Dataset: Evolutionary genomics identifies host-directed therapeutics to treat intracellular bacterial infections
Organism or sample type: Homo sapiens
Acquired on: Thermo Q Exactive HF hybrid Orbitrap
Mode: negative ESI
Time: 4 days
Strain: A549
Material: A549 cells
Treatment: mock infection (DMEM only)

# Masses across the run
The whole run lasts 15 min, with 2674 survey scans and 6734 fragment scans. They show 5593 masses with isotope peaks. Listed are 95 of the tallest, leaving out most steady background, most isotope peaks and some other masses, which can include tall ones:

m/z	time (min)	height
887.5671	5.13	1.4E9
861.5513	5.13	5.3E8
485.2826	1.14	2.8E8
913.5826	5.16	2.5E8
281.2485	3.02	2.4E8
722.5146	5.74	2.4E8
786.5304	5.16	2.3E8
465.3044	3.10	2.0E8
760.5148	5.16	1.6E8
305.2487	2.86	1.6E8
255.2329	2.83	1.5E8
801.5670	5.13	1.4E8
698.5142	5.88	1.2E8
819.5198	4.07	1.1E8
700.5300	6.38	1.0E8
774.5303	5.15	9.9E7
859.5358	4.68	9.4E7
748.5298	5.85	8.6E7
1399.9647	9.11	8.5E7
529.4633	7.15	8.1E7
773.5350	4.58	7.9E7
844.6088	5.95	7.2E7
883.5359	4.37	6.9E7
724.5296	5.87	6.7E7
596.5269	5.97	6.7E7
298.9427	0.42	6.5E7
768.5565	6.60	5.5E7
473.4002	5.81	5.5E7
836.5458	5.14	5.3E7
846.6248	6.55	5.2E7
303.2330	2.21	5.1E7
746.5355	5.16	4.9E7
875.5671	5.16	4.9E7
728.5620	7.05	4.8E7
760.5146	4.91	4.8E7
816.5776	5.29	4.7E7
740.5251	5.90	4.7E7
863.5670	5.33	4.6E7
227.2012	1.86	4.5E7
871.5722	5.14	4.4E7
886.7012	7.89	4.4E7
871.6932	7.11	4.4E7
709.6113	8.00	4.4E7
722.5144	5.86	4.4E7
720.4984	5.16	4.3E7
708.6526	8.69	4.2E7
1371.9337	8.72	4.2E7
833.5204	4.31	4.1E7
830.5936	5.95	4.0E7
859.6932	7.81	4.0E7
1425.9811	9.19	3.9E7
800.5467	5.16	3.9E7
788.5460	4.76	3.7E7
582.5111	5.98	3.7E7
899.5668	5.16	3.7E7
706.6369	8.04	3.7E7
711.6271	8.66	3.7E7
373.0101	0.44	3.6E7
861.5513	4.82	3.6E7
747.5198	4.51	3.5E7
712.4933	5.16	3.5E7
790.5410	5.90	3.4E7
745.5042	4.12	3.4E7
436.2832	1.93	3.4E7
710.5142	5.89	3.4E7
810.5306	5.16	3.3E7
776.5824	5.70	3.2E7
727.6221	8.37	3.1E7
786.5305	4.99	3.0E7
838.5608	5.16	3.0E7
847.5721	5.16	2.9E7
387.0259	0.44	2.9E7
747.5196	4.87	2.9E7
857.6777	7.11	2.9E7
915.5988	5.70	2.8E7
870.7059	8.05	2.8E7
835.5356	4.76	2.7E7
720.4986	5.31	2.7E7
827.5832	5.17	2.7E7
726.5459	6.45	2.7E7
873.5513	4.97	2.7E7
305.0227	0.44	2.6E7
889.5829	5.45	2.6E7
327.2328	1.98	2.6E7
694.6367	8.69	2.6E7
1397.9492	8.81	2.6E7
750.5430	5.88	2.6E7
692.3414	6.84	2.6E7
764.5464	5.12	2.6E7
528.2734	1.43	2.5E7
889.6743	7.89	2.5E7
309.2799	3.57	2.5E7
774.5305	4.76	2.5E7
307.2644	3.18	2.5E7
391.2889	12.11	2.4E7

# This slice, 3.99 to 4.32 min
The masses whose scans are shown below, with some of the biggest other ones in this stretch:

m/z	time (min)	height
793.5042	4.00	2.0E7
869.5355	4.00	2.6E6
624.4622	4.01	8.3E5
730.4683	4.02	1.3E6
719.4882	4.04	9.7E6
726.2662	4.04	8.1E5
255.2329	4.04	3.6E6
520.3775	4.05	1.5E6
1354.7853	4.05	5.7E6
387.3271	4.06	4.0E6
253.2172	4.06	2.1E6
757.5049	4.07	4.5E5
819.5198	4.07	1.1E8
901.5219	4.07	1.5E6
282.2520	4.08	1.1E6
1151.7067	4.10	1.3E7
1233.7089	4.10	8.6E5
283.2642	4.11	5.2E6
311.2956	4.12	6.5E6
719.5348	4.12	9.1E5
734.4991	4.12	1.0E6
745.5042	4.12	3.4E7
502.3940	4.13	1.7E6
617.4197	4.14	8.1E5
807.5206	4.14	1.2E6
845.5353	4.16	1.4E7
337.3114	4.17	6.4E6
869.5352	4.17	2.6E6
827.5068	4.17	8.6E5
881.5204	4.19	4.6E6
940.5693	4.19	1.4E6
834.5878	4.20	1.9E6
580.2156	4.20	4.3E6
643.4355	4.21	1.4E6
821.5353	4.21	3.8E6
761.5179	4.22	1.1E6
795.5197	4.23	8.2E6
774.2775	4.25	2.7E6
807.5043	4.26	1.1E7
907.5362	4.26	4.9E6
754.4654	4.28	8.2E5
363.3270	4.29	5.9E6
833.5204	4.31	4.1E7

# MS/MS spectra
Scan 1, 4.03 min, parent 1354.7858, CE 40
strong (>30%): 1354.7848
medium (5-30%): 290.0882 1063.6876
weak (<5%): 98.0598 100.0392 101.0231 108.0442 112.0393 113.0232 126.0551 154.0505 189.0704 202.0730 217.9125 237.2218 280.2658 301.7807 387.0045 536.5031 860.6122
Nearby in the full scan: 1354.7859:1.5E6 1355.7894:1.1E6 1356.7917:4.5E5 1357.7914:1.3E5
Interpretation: Ion formula C65H116N3O26-; adduct and structure open. (p = 0.91).
Peak assignments:
  m/z 113.0232 C3H3N3O2-•
  m/z 126.0551 C6H8NO2-
  m/z 154.0505 C7H8NO3-
  m/z 189.0704 C15H9-
  m/z 237.2218 C16H29O-
  m/z 290.0882 C11H16NO8-
  m/z 387.0045 C10H11O16-
  m/z 1063.6876 C54H99N2O18-
  m/z 1354.7848 C65H116N3O26- (precursor)

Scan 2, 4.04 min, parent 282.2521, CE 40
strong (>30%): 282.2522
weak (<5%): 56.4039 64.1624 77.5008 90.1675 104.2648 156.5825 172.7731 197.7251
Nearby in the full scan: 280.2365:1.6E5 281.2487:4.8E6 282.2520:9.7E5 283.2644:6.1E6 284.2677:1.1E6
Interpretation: Best ion formula, uncertain: C18H33O2-. What was isolated is the M+1 isotope of that ion.

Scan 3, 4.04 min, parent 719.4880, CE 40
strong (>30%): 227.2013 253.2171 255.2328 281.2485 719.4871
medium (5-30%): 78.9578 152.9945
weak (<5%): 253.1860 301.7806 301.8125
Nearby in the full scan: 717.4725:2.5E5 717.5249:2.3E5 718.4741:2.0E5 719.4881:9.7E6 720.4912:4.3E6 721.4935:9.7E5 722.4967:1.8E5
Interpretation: [M-H]- of PG 32:1, C38H73O10P (rule-based lipid annotation).
Peak assignments:
  m/z 227.2013 C14H27O2-
  m/z 253.2171 C16H29O2-
  m/z 255.2328 C16H31O2-
  m/z 281.2485 C18H33O2-
  m/z 719.4871 C38H72O10P- (precursor)

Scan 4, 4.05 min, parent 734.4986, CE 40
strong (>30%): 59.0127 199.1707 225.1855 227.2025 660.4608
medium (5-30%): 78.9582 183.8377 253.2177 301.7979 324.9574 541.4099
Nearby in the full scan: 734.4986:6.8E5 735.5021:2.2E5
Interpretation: Level 3: PC 28:1 | C36H70NO8P | [M+CH3COO]-.
Peak assignments:
  m/z 78.9582 O3P-
  m/z 199.1707 C12H23O2-
  m/z 225.1855 C14H25O2-
  m/z 253.2177 C16H29O2-
  m/z 541.4099 C31H57O7- loss of C7H16NO3P
  m/z 660.4608 C35H67NO8P- loss of C3H6O2

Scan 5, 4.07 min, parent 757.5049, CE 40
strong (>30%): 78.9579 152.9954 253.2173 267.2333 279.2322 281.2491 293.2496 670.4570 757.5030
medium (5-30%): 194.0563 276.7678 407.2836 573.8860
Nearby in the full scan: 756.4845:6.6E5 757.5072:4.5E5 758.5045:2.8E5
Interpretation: [M-H]- of PG 35:3, C41H75O10P (rule-based lipid annotation).
Peak assignments:
  m/z 152.9954 C3H6O5P-
  m/z 253.2173 C16H29O2-
  m/z 267.2333 C17H31O2-
  m/z 279.2322 C18H31O2-
  m/z 281.2491 C18H33O2-
  m/z 670.4570 C37H67O8P-•
  m/z 757.5030 C41H74O10P- (precursor)

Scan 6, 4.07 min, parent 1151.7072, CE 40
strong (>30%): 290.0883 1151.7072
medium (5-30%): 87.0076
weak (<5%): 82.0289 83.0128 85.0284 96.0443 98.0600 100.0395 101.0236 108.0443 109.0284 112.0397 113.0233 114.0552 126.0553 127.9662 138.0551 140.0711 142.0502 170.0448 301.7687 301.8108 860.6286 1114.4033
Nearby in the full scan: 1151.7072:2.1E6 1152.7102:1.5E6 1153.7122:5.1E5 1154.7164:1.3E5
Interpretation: C57H103N2O21-; most likely C57H104N2O21 as [M-H]-. No structure assigned. (p = 0.91).
Peak assignments:
  m/z 82.0289 C4H4NO-
  m/z 100.0395 C4H6NO2-
  m/z 101.0236 C4H5O3-
  m/z 109.0284 C6H5O2-
  m/z 112.0397 C5H6NO2-
  m/z 113.0233 C5H5O3-
  m/z 126.0553 C6H8NO2-
  m/z 142.0502 C6H8NO3-
  m/z 290.0883 C11H16NO8-
  m/z 1151.7072 C57H103N2O21- (precursor)

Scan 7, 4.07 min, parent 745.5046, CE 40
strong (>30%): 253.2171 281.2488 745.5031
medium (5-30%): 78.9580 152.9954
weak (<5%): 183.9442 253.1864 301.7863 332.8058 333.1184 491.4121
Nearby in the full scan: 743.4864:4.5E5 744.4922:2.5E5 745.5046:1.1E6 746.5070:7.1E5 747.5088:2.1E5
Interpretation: Level 3: PG 16:1_18:1 | C40H75O10P | [M-H]-.
Peak assignments:
  m/z 152.9954 C3H6O5P-
  m/z 253.2171 C16H29O2-
  m/z 281.2488 C18H33O2-
  m/z 745.5031 C40H74O10P- (precursor)

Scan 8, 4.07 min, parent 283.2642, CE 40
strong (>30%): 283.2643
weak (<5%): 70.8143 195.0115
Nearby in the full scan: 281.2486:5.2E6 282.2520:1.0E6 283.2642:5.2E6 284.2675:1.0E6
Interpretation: Best ion formula, uncertain: C18H35O2-. A better scan would help confirm this.

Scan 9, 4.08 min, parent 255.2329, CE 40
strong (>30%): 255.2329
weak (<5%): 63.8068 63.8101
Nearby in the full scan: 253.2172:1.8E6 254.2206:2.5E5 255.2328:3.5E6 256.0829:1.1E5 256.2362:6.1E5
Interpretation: Best ion formula, uncertain: C16H31O2-. A better scan would help confirm this.

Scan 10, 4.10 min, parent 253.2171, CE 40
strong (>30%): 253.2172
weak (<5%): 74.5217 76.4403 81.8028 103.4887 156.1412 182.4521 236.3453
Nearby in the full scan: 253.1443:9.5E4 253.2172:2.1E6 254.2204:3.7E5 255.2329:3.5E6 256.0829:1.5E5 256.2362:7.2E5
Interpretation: Best ion formula, uncertain: C16H29O2-. A better scan would help confirm this.

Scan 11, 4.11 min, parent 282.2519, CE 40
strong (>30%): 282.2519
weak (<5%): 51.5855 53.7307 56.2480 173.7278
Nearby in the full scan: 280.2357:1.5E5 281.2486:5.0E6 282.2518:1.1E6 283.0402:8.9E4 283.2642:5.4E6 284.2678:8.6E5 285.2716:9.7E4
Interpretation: Best ion formula, uncertain: C18H33O2-. What was isolated is the M+1 isotope of that ion.

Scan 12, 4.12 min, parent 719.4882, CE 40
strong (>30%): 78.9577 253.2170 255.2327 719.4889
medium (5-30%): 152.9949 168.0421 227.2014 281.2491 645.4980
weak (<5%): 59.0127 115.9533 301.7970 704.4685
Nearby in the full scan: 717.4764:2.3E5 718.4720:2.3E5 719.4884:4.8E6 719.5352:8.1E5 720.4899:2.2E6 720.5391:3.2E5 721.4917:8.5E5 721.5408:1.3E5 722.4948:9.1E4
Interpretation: phosphatidylglycerol (or its isomer BMP); PG 16:0_16:1; C38H73O10P; [M-H]-.
Peak assignments:
  m/z 152.9949 C3H6O5P-
  m/z 168.0421 C8H8O4-•
  m/z 227.2014 C14H27O2-
  m/z 253.2170 C16H29O2-
  m/z 255.2327 C16H31O2-
  m/z 281.2491 C18H33O2-
  m/z 719.4889 C38H72O10P- (precursor)

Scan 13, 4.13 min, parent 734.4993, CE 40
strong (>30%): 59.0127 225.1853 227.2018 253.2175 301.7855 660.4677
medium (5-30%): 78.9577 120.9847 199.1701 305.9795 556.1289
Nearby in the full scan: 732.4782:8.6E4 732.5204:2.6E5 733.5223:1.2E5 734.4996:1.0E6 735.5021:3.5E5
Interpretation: Ion formula C38H73NO10P-; adduct and structure open. (p = 0.98).
Peak assignments:
  m/z 199.1701 C12H23O2-
  m/z 225.1853 C14H25O2-
  m/z 227.2018 C14H27O2-
  m/z 253.2175 C16H29O2-

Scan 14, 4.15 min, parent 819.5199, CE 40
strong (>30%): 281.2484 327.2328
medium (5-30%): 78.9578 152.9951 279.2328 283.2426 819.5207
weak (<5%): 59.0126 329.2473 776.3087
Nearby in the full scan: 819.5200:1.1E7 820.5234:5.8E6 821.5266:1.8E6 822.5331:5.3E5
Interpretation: The fragments point to phosphatidylglycerol (or its isomer BMP): PG 18:1_22:6, C46H77O10P, [M-H]-.
Peak assignments:
  m/z 152.9951 C3H6O5P-
  m/z 279.2328 C18H31O2-
  m/z 281.2484 C18H33O2-
  m/z 283.2426 C21H31-
  m/z 327.2328 C22H31O2-
  m/z 329.2473 C22H33O2-
  m/z 819.5207 C46H76O10P- (precursor)

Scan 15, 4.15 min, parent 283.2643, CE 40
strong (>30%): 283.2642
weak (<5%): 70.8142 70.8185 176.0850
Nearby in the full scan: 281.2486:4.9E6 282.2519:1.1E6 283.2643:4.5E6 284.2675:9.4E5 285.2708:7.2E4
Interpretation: Best ion formula, uncertain: C18H35O2-. A better scan would help confirm this.

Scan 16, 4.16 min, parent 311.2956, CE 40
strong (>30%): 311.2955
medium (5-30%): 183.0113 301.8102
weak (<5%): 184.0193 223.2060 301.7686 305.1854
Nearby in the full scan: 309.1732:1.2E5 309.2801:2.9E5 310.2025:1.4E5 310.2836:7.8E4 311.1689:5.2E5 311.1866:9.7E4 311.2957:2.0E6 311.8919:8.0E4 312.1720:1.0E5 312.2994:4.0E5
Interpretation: Best ion formula, uncertain: C20H39O2-. A better scan would help confirm this.

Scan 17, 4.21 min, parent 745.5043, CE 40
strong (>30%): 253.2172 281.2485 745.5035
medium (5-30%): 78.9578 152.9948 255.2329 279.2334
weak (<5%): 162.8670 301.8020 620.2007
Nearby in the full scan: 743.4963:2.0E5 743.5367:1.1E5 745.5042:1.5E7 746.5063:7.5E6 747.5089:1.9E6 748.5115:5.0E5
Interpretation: Lipid: PG 16:1_18:1 (C40H75O10P, [M-H]-).
Peak assignments:
  m/z 152.9948 C3H6O5P-
  m/z 253.2172 C16H29O2-
  m/z 255.2329 C16H31O2-
  m/z 279.2334 C18H31O2-
  m/z 281.2485 C18H33O2-
  m/z 745.5035 C40H74O10P- (precursor)

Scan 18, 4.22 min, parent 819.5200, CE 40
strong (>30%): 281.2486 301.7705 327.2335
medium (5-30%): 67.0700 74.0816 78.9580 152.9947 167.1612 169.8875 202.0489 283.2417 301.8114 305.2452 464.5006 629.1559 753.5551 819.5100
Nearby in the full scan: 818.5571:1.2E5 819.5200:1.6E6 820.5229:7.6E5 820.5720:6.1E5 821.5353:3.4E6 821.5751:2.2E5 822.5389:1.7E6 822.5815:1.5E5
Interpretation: Fragments are those of a phosphatidylglycerol (or its isomer BMP). Mass fits PG 18:1_22:6, C46H77O10P, as [M-H]-.
Peak assignments:
  m/z 152.9947 C3H6O5P-
  m/z 202.0489 C8H10O6-•
  m/z 281.2486 C18H33O2-
  m/z 327.2335 C22H31O2-
  m/z 819.5100 C46H76O10P- (precursor)

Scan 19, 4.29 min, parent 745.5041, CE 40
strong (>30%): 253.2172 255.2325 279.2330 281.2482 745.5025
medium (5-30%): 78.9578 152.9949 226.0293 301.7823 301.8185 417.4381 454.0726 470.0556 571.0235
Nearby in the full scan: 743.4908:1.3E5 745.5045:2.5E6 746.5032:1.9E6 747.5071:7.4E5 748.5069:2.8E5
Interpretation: phosphatidylglycerol (or its isomer BMP); PG 34:2; C40H75O10P; [M-H]-.
Peak assignments:
  m/z 152.9949 C3H6O5P-
  m/z 253.2172 C16H29O2-
  m/z 255.2325 C16H31O2-
  m/z 279.2330 C18H31O2-
  m/z 281.2482 C18H33O2-
  m/z 745.5025 C40H74O10P- (precursor)

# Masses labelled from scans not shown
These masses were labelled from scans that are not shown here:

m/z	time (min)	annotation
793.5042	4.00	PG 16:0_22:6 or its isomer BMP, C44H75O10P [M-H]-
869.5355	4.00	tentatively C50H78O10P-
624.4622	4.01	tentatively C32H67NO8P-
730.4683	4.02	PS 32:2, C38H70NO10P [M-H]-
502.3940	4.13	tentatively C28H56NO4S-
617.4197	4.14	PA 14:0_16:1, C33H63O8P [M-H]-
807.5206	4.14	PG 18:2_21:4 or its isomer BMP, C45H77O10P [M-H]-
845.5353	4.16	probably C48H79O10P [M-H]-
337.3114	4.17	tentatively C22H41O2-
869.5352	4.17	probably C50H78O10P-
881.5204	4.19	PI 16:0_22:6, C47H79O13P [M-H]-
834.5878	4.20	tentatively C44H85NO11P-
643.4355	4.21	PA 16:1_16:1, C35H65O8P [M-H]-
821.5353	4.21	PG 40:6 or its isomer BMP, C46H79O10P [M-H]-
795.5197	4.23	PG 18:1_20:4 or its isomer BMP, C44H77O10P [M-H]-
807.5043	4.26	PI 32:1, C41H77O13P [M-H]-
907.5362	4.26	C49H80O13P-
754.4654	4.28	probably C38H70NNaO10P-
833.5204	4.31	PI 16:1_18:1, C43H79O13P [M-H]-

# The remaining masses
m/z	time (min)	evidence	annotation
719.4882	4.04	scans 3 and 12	PG 32:1 or its isomer BMP, C38H73O10P [M-H]-
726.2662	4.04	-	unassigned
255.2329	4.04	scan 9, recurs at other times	tentatively C16H31O2- (perhaps background, or a peak's tail)
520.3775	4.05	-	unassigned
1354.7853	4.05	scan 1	C65H116N3O26-
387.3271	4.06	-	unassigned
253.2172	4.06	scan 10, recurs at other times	tentatively C16H29O2- (perhaps background, or a peak's tail)
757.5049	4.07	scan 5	PG 35:3 or its isomer BMP, C41H75O10P [M-H]-
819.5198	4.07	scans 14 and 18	PG 18:1_22:6 or its isomer BMP, C46H77O10P [M-H]-
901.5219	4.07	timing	probably [M-H+CH3COONa]- of the molecule that gives 819.5198 (PG 18:1_22:6 or its isomer BMP)
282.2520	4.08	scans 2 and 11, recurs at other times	perhaps an isotope peak of C18H33O2- (perhaps background, or a peak's tail)
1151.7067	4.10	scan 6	probably C57H104N2O21 [M-H]-
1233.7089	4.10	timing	probably [M-H+CH3COONa]- of the molecule that gives 1151.7067 (C57H104N2O21)
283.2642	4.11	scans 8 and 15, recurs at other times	tentatively C18H35O2- (perhaps background, or a peak's tail)
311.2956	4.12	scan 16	tentatively C20H39O2-
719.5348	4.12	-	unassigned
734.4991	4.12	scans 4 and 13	PC 28:1, C36H70NO8P [M+CH3COO]-
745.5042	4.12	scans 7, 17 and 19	PG 16:1_18:1 or its isomer BMP, C40H75O10P [M-H]-
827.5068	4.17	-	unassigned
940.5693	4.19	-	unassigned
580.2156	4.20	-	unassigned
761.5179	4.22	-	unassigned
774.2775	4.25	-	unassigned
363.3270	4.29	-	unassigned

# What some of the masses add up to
- At 4.07 min, 2 masses probably come from one molecule, PG 18:1_22:6 or its isomer BMP (C46H77O10P): 819.5198 [M-H]- and 901.5219 [M-H+CH3COONa]-.
- At 4.10 min, 2 masses probably come from one molecule, C57H104N2O21: 1151.7067 [M-H]- and 1233.7089 [M-H+CH3COONa]-.